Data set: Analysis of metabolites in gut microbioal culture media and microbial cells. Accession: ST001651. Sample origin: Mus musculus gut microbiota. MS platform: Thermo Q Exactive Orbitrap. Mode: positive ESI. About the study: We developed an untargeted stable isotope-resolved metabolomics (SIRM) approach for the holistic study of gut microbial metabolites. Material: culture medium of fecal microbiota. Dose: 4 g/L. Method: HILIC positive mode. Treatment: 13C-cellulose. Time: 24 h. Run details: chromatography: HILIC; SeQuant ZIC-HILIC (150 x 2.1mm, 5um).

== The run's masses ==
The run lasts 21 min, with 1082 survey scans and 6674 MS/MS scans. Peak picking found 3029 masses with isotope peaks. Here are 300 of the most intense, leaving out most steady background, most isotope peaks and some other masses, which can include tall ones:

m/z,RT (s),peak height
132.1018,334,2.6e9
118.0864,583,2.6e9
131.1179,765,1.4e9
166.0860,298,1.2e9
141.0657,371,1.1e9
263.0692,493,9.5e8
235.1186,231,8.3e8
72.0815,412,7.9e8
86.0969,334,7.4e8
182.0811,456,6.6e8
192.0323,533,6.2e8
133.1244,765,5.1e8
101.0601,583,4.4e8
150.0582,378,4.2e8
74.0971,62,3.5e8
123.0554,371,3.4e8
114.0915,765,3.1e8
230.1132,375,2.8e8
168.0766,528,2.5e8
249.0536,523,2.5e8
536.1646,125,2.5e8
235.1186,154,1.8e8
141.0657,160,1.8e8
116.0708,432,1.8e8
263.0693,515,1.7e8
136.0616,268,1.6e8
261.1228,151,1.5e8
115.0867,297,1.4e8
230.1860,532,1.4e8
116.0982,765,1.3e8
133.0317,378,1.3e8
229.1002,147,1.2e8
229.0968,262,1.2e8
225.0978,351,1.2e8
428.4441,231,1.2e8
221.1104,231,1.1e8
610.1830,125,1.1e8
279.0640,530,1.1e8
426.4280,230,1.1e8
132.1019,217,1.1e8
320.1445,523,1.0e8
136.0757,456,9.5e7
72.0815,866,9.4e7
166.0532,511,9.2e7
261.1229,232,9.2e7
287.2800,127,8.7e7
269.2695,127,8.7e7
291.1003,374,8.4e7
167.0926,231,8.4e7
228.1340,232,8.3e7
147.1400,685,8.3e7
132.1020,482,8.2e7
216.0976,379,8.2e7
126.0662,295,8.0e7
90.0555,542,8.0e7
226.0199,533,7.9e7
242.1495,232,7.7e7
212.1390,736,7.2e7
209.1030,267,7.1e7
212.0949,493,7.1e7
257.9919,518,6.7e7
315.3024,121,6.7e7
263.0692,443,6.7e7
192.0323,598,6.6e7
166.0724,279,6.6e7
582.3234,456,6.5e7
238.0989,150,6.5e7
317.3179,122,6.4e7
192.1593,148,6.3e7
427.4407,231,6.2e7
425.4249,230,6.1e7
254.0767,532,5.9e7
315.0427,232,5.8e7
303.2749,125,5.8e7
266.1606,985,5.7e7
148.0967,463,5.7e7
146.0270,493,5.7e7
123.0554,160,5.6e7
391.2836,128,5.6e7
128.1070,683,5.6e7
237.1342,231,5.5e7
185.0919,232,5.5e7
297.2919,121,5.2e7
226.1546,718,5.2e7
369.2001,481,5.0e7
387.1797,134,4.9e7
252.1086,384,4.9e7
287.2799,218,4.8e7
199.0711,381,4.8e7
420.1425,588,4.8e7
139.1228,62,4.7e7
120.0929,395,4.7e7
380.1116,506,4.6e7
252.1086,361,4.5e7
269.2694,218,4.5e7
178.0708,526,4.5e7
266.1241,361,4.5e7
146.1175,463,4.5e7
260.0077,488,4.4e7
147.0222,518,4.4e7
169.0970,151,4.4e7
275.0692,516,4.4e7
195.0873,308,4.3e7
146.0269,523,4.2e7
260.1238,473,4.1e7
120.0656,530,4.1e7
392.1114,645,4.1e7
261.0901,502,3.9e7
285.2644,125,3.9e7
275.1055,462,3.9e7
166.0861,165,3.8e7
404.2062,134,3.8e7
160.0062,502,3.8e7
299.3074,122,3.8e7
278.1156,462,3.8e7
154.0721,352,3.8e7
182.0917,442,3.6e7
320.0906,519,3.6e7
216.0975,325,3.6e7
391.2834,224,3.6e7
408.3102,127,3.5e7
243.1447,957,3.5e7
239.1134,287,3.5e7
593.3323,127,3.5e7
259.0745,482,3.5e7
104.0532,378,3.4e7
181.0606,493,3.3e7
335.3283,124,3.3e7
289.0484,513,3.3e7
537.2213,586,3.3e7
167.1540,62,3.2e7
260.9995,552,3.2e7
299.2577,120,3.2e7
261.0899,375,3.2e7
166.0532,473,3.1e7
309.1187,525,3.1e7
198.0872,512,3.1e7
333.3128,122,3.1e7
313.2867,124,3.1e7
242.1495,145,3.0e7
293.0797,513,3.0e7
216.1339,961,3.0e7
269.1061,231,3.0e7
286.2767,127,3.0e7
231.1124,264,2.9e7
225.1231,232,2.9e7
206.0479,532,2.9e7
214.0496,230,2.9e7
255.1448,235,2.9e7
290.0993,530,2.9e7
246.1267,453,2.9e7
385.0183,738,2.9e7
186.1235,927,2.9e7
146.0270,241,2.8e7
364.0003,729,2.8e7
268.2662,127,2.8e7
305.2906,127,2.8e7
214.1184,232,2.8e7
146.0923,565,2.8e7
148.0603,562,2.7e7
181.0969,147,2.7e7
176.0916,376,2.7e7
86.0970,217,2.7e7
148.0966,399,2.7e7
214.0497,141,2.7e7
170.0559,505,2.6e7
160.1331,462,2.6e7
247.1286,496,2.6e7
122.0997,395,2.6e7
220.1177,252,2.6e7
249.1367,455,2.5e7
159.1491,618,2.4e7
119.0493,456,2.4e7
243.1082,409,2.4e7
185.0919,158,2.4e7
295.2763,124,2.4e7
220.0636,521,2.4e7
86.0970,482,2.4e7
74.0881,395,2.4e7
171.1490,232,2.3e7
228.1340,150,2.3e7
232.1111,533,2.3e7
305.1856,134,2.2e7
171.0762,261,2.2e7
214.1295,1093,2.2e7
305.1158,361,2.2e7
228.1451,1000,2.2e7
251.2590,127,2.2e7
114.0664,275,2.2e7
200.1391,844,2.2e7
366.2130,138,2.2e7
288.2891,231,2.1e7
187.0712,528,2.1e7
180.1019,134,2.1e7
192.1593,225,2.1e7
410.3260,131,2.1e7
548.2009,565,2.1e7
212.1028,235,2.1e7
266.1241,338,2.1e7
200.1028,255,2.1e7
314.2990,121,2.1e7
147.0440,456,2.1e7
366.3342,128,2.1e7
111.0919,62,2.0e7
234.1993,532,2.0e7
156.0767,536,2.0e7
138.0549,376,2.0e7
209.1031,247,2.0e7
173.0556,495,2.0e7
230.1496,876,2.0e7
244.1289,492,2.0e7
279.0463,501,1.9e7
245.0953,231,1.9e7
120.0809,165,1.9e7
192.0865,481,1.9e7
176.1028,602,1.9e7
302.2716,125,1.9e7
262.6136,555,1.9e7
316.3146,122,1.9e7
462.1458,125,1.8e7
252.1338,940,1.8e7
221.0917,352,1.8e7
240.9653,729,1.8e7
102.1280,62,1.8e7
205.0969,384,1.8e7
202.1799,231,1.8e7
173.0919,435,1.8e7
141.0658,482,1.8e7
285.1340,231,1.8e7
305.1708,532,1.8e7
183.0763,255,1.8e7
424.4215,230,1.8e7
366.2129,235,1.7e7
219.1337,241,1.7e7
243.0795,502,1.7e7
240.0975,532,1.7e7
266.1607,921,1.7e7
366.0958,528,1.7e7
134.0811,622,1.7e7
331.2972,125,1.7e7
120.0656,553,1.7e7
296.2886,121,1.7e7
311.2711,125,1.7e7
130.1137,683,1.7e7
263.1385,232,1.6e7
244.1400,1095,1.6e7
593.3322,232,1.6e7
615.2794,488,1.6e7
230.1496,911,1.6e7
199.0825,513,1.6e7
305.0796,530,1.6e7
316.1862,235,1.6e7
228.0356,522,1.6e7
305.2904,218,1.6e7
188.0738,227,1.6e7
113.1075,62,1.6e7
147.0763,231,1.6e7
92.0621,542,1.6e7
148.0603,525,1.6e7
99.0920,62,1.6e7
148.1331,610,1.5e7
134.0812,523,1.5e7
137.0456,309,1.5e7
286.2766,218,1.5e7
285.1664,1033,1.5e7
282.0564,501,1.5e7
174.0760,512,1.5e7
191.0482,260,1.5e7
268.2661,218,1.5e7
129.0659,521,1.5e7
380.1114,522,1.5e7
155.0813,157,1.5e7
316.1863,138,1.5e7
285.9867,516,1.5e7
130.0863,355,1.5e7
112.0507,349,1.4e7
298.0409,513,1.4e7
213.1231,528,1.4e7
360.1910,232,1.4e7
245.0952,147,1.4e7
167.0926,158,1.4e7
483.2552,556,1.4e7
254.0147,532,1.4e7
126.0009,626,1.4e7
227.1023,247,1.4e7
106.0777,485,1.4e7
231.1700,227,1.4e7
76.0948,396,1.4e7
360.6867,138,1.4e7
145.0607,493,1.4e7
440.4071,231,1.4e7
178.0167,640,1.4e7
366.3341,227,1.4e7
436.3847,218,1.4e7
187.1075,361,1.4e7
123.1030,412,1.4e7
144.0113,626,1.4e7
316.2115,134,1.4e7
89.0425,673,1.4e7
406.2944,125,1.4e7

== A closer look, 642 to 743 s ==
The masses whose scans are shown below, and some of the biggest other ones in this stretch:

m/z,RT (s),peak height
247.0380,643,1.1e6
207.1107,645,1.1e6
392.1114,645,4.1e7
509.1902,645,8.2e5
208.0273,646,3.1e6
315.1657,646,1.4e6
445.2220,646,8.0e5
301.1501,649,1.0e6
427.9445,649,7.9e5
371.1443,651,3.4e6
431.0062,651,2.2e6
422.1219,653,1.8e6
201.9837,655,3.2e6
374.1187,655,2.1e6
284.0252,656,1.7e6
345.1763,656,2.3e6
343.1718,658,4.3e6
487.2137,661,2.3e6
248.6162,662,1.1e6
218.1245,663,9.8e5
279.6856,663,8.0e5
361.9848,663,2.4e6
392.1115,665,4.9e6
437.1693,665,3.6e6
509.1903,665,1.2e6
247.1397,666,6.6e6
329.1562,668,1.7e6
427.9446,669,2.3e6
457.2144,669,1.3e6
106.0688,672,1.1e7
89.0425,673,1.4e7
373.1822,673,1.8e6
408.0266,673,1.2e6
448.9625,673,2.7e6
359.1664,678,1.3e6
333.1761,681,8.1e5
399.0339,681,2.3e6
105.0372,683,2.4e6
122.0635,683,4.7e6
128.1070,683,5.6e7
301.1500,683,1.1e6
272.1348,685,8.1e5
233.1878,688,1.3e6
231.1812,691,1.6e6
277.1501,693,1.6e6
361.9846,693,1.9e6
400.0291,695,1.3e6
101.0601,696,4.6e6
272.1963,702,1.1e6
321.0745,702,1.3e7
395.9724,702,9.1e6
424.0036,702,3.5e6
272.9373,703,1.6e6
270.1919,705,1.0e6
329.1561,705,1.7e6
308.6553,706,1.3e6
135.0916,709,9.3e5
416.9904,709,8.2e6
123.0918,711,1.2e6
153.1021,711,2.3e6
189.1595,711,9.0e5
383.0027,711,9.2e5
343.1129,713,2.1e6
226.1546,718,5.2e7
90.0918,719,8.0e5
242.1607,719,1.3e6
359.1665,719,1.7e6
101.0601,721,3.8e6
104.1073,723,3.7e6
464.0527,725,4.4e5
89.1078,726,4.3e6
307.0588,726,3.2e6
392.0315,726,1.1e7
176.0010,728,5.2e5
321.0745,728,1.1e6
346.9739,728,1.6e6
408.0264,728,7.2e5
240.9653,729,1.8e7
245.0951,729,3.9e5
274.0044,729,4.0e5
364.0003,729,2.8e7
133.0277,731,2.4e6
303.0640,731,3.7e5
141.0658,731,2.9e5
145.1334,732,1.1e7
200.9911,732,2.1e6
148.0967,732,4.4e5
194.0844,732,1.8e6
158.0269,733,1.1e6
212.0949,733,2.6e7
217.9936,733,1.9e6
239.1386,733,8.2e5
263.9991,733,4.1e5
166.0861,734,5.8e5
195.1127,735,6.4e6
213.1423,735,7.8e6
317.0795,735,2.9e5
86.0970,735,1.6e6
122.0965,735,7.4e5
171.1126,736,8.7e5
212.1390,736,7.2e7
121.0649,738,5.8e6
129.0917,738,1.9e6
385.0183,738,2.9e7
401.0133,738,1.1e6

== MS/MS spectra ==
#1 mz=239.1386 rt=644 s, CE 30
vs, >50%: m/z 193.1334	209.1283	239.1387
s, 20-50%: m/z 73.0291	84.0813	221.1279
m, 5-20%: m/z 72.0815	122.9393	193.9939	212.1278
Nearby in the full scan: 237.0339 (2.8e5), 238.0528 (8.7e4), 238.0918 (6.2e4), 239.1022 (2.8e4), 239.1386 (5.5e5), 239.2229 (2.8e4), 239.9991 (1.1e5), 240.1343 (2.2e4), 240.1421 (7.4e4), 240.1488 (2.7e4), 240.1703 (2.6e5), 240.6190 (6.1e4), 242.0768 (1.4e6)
Best ion formula, uncertain: C12H19N2O3+.
Peak formulas, by exact mass:
- 72.0815 C4H10N+
- 73.0291 C3H5O2+
- 84.0813 C5H10N+
- 193.1334 C11H17N2O+ (loss of CH2O2)
- 209.1283 C11H17N2O2+ (loss of CH2O)
- 212.1278 C11H18NO3+ (loss of HCN)
- 221.1279 C12H17N2O2+ (loss of H2O)
- 239.1387 C12H19N2O3+ precursor

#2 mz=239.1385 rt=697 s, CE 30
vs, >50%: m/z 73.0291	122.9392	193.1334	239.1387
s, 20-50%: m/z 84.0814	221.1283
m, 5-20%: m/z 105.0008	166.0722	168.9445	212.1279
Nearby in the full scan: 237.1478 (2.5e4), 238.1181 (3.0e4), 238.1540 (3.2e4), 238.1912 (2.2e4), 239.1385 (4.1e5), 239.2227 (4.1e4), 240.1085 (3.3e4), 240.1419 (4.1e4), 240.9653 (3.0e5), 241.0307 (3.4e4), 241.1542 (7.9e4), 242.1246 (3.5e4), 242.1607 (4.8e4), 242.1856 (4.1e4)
Best ion formula, uncertain: C12H19N2O3+.
Peak formulas, by exact mass:
- 73.0291 C3H5O2+
- 84.0814 C5H10N+
- 193.1334 C11H17N2O+ (loss of CH2O2)
- 212.1279 C11H18NO3+ (loss of HCN)
- 221.1283 C12H17N2O2+ (loss of H2O)
- 239.1387 C12H19N2O3+ precursor

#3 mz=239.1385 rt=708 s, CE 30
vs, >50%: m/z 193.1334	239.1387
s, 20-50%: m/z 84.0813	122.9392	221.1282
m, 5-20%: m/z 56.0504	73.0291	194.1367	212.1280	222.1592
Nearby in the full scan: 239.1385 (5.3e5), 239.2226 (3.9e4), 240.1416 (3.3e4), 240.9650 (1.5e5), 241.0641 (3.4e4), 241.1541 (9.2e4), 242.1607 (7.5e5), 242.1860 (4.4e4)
The ion is C12H19N2O3+.
Peak formulas, by exact mass:
- 56.0504 C3H6N+
- 73.0291 C3H5O2+
- 84.0813 C5H10N+
- 193.1334 C11H17N2O+ (loss of CH2O2)
- 212.1280 C11H18NO3+ (loss of HCN)
- 221.1282 C12H17N2O2+ (loss of H2O)
- 239.1387 C12H19N2O3+ precursor

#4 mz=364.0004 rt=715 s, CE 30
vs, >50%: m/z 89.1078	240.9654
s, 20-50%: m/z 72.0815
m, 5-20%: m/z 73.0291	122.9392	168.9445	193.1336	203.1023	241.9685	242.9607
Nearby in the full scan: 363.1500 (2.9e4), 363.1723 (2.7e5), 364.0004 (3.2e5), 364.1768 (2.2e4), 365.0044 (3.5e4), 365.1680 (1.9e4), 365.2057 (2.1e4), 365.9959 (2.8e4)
Likely inorganic or metal-containing ion.

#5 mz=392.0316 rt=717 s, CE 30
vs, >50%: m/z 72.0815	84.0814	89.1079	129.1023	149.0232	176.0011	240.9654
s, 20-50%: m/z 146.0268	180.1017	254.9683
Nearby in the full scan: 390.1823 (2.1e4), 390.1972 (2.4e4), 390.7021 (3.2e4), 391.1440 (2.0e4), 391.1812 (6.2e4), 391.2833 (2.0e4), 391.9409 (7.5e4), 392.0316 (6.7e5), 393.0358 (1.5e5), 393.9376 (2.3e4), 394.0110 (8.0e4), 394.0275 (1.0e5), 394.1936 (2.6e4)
By mass alone: 89.1079 C4H13N2+, 84.0814 C5H10N+, 72.0815 C4H10N+. Possible markers: 84.0814 (lysine or pipecolate immonium). Tentative formulas, best first: C11H14N5O7S2+ 0.08. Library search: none.

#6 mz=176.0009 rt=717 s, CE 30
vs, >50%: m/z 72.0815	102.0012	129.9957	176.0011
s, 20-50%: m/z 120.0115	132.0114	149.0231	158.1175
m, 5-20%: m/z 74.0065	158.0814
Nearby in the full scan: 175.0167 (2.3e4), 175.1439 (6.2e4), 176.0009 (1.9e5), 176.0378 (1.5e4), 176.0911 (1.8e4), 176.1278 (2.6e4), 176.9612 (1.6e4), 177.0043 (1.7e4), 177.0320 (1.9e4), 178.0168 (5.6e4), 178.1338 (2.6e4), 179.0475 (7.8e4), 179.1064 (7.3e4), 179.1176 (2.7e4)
Ion C5H6NO4S+, likely [M+H]+ of C5H5NO4S; structure open.
Peak formulas, by exact mass:
- 74.0065 C2H4NS+
- 102.0012 C3H4NOS+ (loss of C2H2O3)
- 120.0115 C3H6NO2S+ (loss of C2O2)
- 129.9957 C4H4NO2S+ (loss of CH2O2)
- 132.0114 C4H6NO2S+ (loss of CO2)
- 176.0011 C5H6NO4S+ precursor

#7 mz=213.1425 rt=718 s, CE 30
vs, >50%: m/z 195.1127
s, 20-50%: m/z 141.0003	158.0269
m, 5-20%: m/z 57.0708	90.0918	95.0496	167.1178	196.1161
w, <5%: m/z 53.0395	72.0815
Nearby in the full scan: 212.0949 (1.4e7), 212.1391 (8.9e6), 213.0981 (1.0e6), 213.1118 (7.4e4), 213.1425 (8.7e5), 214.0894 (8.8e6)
The ion is C10H18N3O2+. What was isolated is the M+1 isotope of that ion. The spectrum may be mixed.

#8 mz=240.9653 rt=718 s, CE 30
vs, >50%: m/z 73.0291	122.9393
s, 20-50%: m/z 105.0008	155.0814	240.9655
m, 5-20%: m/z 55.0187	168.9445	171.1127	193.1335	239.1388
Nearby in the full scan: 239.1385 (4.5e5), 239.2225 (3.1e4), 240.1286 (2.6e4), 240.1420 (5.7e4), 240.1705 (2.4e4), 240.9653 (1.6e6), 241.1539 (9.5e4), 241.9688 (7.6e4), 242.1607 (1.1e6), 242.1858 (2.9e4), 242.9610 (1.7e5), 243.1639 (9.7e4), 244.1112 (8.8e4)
By mass alone: 73.0291 C3H5O2+, 55.0187 C3H3O+. Tentative formulas, best first: C5H7O7P2+ 0.16. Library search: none.

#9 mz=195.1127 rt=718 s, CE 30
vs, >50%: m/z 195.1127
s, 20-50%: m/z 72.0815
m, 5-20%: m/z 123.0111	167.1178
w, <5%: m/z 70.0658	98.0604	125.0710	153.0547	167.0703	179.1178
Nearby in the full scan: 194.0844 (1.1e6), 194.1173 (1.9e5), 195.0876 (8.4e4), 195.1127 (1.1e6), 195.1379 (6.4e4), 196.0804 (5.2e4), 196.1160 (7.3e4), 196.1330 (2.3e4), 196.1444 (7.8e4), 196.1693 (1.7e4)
Ion C10H15N2O2+, likely [M+H]+ of C10H14N2O2; structure open.
Peak formulas, by exact mass:
- 70.0658 C4H8N+
- 72.0815 C4H10N+
- 98.0604 C5H8NO+ (loss of C5H7NO)
- 125.0710 C6H9N2O+ (loss of C4H6O)
- 167.1178 C9H15N2O+ (loss of CO)
- 195.1127 C10H15N2O2+ precursor
Possible structures for C10H14N2O2 [M+H]+ (probability):
- O=C1C2CCCN2C(=O)C2CCCN12: 45%
- C=CCC1NC(=O)C2CCCN2C1=O: 7%
- CC(C)=C1NC(=O)C2CCCN2C1=O (in silico): 4%
- 3,6-bis(prop-2-enyl)piperazine-2,5-dione, C=CCC1NC(=O)C(CC=C)NC1=O: 3%
- other: 41%

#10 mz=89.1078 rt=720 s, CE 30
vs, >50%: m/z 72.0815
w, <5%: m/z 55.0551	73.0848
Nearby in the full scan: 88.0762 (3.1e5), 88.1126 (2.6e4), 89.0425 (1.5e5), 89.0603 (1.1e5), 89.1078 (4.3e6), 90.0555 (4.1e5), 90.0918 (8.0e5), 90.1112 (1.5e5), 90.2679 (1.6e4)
Ion C4H13N2+, likely [M+H]+ of C4H12N2; structure open. Likely class: Organonitrogen compounds.
Peak formulas, by exact mass:
- 72.0815 C4H10N+ (loss of NH3)
Possible structures for C4H12N2 [M+H]+ (probability):
- Putrescine, NCCCCN: 16%
- 1,1-Dimethylethylenediamine, CN(C)CCN: 5%
- N-Ethylethylenediamine, CCNCCN: 3%
- other: 76%

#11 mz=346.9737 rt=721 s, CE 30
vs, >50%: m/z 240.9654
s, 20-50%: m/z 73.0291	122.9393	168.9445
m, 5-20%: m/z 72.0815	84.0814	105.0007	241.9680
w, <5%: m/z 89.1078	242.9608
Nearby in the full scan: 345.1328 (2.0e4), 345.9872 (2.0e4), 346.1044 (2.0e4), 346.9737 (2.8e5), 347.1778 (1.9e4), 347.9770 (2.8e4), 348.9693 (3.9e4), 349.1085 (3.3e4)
By mass alone: 84.0814 C5H10N+, 73.0291 C3H5O2+, 72.0815 C4H10N+. Formula: undetermined. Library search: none.

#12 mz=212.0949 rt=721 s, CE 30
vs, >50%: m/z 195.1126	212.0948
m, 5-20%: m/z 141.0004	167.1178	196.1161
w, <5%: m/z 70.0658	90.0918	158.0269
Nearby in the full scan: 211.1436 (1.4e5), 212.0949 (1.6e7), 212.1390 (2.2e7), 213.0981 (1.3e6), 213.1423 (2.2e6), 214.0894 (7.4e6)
Best ion formula, uncertain: C7H18NO4S+. Much of the strong signal is not assigned to this ion. The spectrum may be mixed.

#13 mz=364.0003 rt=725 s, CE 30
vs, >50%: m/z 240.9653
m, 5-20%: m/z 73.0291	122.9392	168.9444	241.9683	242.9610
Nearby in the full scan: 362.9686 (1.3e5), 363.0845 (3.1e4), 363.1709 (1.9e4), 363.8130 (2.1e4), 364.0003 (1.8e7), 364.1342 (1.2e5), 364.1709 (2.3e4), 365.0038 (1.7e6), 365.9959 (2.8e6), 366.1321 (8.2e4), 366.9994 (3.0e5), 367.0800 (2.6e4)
Likely inorganic or metal-containing ion.

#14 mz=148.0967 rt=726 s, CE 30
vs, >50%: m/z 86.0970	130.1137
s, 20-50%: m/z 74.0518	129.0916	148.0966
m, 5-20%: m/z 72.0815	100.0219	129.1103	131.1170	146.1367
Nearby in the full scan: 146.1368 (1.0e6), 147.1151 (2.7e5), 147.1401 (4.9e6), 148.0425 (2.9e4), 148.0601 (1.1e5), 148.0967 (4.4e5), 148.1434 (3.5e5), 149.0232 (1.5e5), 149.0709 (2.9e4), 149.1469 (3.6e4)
The ion is C6H14NO3+. The spectrum may be mixed.

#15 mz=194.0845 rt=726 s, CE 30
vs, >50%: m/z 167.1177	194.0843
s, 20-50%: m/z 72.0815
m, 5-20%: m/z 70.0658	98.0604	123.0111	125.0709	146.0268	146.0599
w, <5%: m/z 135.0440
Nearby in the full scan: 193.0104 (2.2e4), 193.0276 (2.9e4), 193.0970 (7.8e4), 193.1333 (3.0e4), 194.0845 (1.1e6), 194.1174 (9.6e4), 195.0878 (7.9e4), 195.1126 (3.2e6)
The ion is C7H16NO3S+.

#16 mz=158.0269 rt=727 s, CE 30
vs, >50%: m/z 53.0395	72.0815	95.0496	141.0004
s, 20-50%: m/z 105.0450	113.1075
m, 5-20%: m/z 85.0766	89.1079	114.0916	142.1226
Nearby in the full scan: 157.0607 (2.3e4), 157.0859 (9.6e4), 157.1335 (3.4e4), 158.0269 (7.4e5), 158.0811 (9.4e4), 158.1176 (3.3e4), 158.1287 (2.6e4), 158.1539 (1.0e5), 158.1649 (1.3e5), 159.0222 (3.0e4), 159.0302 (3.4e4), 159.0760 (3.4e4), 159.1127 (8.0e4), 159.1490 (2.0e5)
Tentatively Benzenesulfonamide, NS(=O)(=O)c1ccccc1 (C6H7NO2S, [M+H]+).

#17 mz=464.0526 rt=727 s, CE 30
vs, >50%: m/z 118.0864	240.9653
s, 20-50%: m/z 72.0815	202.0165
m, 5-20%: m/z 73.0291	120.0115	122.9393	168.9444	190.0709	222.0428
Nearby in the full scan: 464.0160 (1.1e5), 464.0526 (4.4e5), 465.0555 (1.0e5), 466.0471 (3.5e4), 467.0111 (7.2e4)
By mass alone: 118.0864 C5H12NO2+, 73.0291 C3H5O2+, 72.0815 C4H10N+. Formula: undetermined. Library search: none.

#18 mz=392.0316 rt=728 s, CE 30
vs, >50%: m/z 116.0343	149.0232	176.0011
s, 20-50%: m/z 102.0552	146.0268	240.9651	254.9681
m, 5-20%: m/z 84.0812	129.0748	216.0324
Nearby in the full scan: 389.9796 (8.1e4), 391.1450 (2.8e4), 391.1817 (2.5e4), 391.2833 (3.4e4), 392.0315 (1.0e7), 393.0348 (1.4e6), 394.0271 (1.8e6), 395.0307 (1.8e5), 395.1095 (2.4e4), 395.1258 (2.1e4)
Tentative formulas, best first: C10H18NO11S2+ 0.69. If right, neutral C10H17NO11S2, [M+H]+. Assuming C10H18NO11S2+: peaks explained: 240.9651 C5H5O9S+, 216.0324 C8H10NO4S+, 176.0011 C5H6NO4S+, 149.0232 C8H5O3+, 146.0268 C5H8NO2S+, 116.0343 C4H6NO3+, 102.0552 C4H8NO2+, 84.0812 C5H10N+. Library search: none.

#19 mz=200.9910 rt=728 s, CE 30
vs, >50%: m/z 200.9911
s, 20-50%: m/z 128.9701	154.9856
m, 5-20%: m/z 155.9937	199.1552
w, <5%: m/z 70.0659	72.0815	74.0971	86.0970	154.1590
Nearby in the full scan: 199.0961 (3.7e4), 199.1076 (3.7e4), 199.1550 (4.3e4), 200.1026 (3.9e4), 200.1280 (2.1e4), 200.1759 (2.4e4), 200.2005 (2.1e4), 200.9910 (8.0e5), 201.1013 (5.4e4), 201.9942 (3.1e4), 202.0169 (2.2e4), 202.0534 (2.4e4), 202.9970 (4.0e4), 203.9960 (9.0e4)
Losses from the precursor: CH2O2 to 154.9856. Formula: undetermined. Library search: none.

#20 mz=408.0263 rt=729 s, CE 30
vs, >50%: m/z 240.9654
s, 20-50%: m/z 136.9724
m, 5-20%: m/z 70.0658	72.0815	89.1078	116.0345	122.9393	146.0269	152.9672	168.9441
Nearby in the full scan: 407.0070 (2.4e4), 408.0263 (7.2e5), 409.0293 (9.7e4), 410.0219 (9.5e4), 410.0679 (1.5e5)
By mass alone: 116.0345 C4H6NO3+, 89.1078 C4H13N2+, 72.0815 C4H10N+, 70.0658 C4H8N+. Tentative formulas, best first: C10H18NO12S2+ 0.36. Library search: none.

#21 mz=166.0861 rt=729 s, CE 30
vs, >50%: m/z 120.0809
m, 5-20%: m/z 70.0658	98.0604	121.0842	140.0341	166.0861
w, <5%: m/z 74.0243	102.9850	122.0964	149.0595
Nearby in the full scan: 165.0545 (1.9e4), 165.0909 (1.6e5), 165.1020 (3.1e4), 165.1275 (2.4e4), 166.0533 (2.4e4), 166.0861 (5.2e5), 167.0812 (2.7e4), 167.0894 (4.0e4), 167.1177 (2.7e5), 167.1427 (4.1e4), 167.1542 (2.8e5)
Likely Phenylalanine, NC(Cc1ccccc1)C(=O)O (C9H11NO2, [M+H]+). Likely class: Carboxylic acids and derivatives.
Peak formulas, by exact mass:
- 70.0658 C4H8N+ (loss of C5H4O2)
- 74.0243 C2H4NO2+ (loss of C7H8)
- 98.0604 C5H8NO+ (loss of C4H4O)
- 120.0809 C8H10N+ phenylalanine immonium
- 166.0861 C9H12NO2+ precursor
Possible structures for C9H11NO2 [M+H]+ (probability):
- Phenylalanine, NC(Cc1ccccc1)C(=O)O: 88%
- other: 12%

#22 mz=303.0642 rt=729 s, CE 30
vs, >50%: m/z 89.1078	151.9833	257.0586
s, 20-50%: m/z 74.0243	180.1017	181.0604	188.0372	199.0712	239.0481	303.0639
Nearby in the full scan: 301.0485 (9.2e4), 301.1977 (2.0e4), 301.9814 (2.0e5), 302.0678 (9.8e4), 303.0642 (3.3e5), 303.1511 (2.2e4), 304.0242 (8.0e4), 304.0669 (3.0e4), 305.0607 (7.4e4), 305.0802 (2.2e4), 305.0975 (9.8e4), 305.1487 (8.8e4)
Ion C11H15N2O6S+, likely [M+H]+ of C11H14N2O6S; structure open. This scan alone may not settle the call.
Peak formulas, by exact mass:
- 74.0243 C2H4NO2+
- 180.1017 C10H14NO2+
- 181.0604 C8H9N2O3+
- 188.0372 C7H10NO3S+
- 199.0712 C8H11N2O4+
- 239.0481 C10H11N2O3S+ (loss of CH2O2 + H2O)
- 257.0586 C10H13N2O4S+ (loss of CH2O2)
- 303.0639 C11H15N2O6S+ precursor

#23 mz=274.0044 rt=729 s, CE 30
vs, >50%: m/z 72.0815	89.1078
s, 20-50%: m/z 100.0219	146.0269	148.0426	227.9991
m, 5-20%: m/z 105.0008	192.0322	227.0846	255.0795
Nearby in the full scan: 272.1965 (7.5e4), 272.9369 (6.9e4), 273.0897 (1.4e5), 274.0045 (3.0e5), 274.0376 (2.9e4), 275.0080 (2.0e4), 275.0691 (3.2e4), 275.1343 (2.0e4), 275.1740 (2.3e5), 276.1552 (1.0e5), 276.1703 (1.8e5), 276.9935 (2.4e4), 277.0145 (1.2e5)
Losses from the precursor: CH2O2 to 227.9991. By mass alone: 72.0815 C4H10N+. Formula: undetermined. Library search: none.

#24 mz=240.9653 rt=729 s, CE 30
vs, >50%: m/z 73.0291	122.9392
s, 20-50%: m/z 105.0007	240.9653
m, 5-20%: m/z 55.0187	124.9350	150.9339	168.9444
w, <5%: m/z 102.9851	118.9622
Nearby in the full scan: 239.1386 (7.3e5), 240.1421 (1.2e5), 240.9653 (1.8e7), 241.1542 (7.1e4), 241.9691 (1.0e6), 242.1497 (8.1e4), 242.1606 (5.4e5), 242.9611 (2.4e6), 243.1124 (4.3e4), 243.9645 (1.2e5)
By mass alone: 73.0291 C3H5O2+, 55.0187 C3H3O+. Tentative formulas, best first: C5H7O7P2+ 0.32. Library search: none.

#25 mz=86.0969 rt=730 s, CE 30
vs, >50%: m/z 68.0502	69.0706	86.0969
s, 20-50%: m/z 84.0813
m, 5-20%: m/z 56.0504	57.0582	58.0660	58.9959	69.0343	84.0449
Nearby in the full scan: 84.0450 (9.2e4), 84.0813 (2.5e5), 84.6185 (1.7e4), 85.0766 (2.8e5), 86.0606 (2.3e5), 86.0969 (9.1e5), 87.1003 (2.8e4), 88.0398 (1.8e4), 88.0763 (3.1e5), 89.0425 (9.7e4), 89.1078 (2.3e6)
Ion C5H12N+, likely [M+H]+ of C5H11N; structure open.

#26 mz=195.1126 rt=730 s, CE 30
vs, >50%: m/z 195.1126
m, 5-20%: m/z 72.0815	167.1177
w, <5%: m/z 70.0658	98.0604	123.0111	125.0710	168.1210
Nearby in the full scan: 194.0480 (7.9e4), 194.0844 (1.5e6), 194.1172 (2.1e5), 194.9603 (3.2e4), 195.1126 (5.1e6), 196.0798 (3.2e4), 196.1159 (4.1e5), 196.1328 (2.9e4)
Ion C10H15N2O2+, likely [M+H]+ of C10H14N2O2; structure open.
Peak formulas, by exact mass:
- 70.0658 C4H8N+
- 72.0815 C4H10N+
- 98.0604 C5H8NO+ (loss of C5H7NO)
- 125.0710 C6H9N2O+ (loss of C4H6O)
- 167.1177 C9H15N2O+ (loss of CO)
- 195.1126 C10H15N2O2+ precursor
Possible structures for C10H14N2O2 [M+H]+ (probability):
- O=C1C2CCCN2C(=O)C2CCCN12: 45%
- C=CCC1NC(=O)C2CCCN2C1=O: 7%
- CC(C)=C1NC(=O)C2CCCN2C1=O (in silico): 4%
- 3,6-bis(prop-2-enyl)piperazine-2,5-dione, C=CCC1NC(=O)C(CC=C)NC1=O: 3%
- other: 41%

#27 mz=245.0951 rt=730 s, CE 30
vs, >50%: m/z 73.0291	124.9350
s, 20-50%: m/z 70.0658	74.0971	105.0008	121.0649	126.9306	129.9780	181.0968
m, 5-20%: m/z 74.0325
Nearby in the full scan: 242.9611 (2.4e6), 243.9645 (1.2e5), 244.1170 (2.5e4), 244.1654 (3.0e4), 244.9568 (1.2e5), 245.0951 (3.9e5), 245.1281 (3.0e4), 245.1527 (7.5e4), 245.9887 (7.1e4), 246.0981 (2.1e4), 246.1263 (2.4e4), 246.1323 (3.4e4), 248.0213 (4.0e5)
By mass alone: 74.0971 C4H12N+, 73.0291 C3H5O2+, 70.0658 C4H8N+. Possible markers: 70.0658 (proline immonium). Formula: undetermined. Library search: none.

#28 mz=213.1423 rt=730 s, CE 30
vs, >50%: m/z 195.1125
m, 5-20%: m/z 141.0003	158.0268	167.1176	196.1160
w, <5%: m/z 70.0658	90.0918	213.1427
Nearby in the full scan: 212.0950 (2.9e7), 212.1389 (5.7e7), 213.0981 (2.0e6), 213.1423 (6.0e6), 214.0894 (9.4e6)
The ion is C10H18N3O2+. What was isolated is the M+1 isotope of that ion.

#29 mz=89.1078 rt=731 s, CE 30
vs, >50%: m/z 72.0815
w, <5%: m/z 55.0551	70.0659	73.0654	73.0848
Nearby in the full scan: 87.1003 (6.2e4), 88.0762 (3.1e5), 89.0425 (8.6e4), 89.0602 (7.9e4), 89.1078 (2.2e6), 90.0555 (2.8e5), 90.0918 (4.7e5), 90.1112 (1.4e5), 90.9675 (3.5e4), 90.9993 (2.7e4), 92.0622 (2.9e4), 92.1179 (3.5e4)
Ion C4H13N2+, likely [M+H]+ of C4H12N2; structure open.
Peak formulas, by exact mass:
- 72.0815 C4H10N+ (loss of NH3)
Possible structures for C4H12N2 [M+H]+ (probability):
- Putrescine, NCCCCN: 8%
- 1,1-Dimethylethylenediamine, CN(C)CCN: 5%
- N-Ethylethylenediamine, CCNCCN: 3%
- other: 84%

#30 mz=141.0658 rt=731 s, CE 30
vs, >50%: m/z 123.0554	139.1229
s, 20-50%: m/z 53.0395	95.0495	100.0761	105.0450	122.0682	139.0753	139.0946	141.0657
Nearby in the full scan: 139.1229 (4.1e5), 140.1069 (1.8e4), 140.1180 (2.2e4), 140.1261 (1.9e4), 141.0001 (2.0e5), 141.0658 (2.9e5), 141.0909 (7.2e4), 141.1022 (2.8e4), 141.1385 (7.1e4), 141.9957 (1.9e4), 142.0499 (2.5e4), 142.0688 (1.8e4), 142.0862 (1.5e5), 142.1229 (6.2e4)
Ion C6H9N2O2+, likely [M+H]+ of C6H8N2O2; structure open. The spectrum may be mixed.

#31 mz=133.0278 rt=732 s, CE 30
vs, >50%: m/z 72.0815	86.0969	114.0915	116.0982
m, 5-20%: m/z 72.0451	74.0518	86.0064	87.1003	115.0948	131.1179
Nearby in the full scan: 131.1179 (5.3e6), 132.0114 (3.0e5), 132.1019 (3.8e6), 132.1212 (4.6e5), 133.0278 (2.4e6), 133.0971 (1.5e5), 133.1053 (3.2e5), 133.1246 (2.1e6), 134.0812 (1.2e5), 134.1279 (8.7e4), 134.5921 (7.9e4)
By mass alone: 72.0451 C3H6NO+. Formula: undetermined. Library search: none. The spectrum may be mixed.

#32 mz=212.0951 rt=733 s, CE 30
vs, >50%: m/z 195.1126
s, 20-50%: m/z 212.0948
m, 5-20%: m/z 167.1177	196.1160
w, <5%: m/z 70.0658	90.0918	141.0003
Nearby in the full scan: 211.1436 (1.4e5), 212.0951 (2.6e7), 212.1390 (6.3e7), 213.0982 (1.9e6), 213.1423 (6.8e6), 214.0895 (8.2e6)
Best ion formula, uncertain: C7H18NO4S+. Much of the strong signal is not assigned to this ion. The spectrum may be mixed.

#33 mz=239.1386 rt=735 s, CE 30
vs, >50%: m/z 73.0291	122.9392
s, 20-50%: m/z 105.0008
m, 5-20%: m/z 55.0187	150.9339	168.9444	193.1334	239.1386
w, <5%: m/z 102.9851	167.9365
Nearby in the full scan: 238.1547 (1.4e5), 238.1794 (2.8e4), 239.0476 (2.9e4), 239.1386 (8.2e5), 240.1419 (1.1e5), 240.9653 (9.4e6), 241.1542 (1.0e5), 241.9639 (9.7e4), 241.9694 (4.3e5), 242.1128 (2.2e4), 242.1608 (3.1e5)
Best ion formula, uncertain: C12H19N2O3+. This scan alone may not settle the call. Much of the strong signal is not assigned to this ion.

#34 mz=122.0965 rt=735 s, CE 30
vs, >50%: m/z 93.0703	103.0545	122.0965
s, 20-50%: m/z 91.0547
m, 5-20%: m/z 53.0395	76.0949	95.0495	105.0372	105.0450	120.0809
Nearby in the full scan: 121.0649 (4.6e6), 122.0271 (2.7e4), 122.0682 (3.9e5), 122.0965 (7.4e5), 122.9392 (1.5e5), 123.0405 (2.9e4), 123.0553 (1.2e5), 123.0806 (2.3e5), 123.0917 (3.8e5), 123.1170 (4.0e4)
Best ion formula, uncertain: C8H12N+.
Peak formulas, by exact mass:
- 53.0395 C4H5+ (loss of C4H7N)
- 91.0547 C7H7+ (loss of CH5N)
- 93.0703 C7H9+ (loss of CH3N)
- 122.0965 C8H12N+ precursor

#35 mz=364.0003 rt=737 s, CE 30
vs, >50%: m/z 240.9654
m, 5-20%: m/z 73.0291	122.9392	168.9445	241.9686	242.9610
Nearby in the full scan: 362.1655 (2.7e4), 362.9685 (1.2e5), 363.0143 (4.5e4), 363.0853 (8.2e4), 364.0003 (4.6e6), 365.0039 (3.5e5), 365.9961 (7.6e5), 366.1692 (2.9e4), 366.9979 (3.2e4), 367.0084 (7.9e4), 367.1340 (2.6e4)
Likely inorganic or metal-containing ion.

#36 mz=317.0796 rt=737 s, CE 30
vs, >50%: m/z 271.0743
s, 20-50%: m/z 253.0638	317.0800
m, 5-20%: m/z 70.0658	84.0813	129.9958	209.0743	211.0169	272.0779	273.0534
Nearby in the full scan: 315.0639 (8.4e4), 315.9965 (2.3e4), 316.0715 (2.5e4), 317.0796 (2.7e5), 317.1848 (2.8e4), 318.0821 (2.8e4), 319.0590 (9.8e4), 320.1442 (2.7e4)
Ion C12H17N2O6S+, likely [M+H]+ of C12H16N2O6S; structure open.
Peak formulas, by exact mass:
- 70.0658 C4H8N+
- 84.0813 C5H10N+
- 129.9958 C4H4NO2S+
- 209.0743 C10H13N2OS+
- 211.0169 C8H7N2O3S+
- 253.0638 C11H13N2O3S+ (loss of CH2O2 + H2O)
- 271.0743 C11H15N2O4S+ (loss of CH2O2)
- 273.0534 C10H13N2O5S+ (loss of C2H4O)
- 317.0800 C12H17N2O6S+ precursor

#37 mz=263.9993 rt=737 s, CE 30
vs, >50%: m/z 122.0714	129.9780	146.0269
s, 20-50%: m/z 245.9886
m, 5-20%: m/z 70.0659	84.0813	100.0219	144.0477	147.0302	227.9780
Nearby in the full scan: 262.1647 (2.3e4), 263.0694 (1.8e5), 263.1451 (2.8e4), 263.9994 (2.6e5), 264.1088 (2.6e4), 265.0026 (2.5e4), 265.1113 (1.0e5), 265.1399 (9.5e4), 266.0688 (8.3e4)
Losses from the precursor: H2O to 245.9886. Formula: undetermined. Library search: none.

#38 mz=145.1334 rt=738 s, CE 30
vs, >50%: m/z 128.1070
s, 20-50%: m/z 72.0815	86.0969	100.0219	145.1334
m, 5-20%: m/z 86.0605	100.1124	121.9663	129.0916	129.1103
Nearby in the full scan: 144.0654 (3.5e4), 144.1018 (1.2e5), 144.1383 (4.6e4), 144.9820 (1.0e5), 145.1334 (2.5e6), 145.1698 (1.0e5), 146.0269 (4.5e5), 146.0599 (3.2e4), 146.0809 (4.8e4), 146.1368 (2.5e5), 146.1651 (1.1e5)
Ion C7H17N2O+, likely [M+H]+ of C7H16N2O; structure open.
Peak formulas, by exact mass:
- 72.0815 C4H10N+ (loss of C3H7NO)
- 86.0605 C4H8NO+ (loss of C3H9N)
- 86.0969 C5H12N+ (loss of C2H5NO)
- 100.1124 C6H14N+ (loss of CH3NO)
- 128.1070 C7H14NO+ (loss of NH3)
- 145.1334 C7H17N2O+ precursor
Possible structures for C7H16N2O [M+H]+ (probability):
- N-(4-aminobutyl)propanamide, CCC(=O)NCCCCN (in silico): 17%
- other: 83%

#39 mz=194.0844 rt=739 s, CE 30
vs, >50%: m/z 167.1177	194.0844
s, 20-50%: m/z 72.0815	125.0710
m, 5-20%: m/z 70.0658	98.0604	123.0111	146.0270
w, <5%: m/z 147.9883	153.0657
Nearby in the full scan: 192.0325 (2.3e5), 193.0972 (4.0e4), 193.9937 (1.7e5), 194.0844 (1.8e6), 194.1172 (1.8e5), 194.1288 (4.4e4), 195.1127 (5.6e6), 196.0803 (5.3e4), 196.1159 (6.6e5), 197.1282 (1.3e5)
Best ion formula, uncertain: C7H16NO3S+.

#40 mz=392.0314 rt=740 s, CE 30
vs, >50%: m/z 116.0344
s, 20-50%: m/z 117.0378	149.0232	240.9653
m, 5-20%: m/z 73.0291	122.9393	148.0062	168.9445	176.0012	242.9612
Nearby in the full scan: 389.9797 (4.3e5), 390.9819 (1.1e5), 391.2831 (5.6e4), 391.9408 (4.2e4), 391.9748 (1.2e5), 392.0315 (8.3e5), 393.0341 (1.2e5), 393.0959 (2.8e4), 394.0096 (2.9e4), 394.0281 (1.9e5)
By mass alone: 116.0344 C4H6NO3+, 73.0291 C3H5O2+. Formula: undetermined. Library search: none.

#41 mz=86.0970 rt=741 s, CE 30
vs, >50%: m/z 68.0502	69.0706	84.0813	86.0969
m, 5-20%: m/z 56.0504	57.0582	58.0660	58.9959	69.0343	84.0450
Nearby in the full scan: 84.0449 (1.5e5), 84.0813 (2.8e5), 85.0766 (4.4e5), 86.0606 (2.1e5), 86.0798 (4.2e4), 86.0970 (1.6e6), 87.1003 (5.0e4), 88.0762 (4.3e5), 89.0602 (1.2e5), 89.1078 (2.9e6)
Ion C5H12N+, likely [M+H]+ of C5H11N; structure open.

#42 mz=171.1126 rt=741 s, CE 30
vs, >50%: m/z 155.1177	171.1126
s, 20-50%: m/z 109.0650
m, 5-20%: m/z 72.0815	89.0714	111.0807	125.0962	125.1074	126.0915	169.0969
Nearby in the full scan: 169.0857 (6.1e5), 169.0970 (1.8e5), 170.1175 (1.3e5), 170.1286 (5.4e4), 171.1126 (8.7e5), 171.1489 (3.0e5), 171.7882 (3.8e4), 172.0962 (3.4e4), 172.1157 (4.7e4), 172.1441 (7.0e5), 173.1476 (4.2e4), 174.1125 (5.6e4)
The ion is C8H15N2O2+.

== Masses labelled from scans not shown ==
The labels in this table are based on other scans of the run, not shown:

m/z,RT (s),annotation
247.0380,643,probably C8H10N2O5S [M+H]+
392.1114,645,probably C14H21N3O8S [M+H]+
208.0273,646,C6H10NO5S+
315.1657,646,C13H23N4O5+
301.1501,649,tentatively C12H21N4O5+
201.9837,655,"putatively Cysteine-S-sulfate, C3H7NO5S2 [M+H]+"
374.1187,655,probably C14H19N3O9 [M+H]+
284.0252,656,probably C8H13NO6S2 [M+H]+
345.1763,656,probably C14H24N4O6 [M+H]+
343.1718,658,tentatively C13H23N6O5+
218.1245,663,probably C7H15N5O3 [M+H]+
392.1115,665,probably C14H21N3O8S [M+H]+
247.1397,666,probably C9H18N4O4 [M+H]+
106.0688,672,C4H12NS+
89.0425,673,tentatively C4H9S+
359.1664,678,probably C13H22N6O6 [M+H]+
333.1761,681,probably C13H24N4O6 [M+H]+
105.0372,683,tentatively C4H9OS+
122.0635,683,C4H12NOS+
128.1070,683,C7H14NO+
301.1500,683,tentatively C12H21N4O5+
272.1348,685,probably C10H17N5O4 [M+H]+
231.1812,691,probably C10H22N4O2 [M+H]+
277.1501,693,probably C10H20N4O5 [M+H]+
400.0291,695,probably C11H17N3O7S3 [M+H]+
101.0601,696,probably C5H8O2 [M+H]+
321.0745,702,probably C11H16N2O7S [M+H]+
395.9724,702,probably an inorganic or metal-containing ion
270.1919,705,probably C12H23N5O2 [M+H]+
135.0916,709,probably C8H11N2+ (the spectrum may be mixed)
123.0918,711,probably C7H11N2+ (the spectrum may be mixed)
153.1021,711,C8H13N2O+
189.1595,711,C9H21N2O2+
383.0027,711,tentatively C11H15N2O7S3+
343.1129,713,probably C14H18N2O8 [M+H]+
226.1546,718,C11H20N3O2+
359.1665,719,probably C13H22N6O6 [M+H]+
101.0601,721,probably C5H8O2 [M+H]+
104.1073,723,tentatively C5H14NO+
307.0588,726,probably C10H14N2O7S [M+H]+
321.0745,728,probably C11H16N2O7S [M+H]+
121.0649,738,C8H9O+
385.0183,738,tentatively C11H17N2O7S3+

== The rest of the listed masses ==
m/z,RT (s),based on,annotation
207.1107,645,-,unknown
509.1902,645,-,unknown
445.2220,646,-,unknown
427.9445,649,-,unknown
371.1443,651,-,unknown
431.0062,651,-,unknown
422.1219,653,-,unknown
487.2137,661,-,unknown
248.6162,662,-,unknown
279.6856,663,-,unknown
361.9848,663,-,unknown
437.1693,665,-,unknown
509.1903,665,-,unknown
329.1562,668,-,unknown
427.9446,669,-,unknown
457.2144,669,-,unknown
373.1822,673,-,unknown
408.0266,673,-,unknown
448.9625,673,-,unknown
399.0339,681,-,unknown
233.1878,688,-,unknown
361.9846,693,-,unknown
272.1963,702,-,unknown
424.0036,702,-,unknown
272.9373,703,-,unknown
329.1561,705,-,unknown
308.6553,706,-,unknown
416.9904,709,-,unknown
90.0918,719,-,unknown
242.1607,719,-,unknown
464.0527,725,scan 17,unknown
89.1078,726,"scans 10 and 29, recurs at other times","probably C4H12N2 [M+H]+ (perhaps background, or a peak's tail)"
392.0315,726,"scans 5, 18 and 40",unknown
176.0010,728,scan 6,probably C5H5NO4S [M+H]+
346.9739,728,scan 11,unknown
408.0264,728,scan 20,unknown
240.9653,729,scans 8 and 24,unknown
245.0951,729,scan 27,unknown
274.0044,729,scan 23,unknown
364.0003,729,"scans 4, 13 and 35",probably an inorganic or metal-containing ion
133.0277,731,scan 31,unknown
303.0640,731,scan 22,probably C11H14N2O6S [M+H]+
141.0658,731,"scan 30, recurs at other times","probably C6H8N2O2 [M+H]+ (the spectrum may be mixed) (perhaps background, or a peak's tail)"
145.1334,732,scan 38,probably C7H16N2O [M+H]+
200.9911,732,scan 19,unknown
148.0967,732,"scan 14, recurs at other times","probably C6H14NO3+ (the spectrum may be mixed) (perhaps background, or a peak's tail)"
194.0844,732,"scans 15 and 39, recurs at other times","probably C7H16NO3S+ (perhaps background, or a peak's tail)"
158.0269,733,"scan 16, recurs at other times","tentatively Benzenesulfonamide, C6H7NO2S [M+H]+ (perhaps background, or a peak's tail)"
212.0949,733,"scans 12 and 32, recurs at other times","tentatively C7H18NO4S+ (the spectrum may be mixed) (perhaps background, or a peak's tail)"
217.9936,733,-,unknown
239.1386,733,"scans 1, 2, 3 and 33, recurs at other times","tentatively C12H19N2O3+ (perhaps background, or a peak's tail)"
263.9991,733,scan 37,unknown
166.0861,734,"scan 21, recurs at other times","likely Phenylalanine, C9H11NO2 [M+H]+ (perhaps background, or a peak's tail)"
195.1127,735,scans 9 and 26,probably C10H14N2O2 [M+H]+
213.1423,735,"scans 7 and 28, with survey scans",probably an isotope peak of 212.1390
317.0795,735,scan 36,probably C12H16N2O6S [M+H]+
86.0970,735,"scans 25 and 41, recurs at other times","probably C5H11N [M+H]+ (perhaps background, or a peak's tail)"
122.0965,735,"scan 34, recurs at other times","tentatively C8H12N+ (perhaps background, or a peak's tail)"
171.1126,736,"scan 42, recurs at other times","probably C8H15N2O2+ (perhaps background, or a peak's tail)"
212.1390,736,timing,probably [M+NH4]+ of the molecule that gives 195.1127 (C10H14N2O2)
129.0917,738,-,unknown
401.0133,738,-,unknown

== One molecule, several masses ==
- At 735 s, 2 masses probably come from one molecule, C10H14N2O2: 195.1127 [M+H]+ and 212.1390 [M+NH4]+.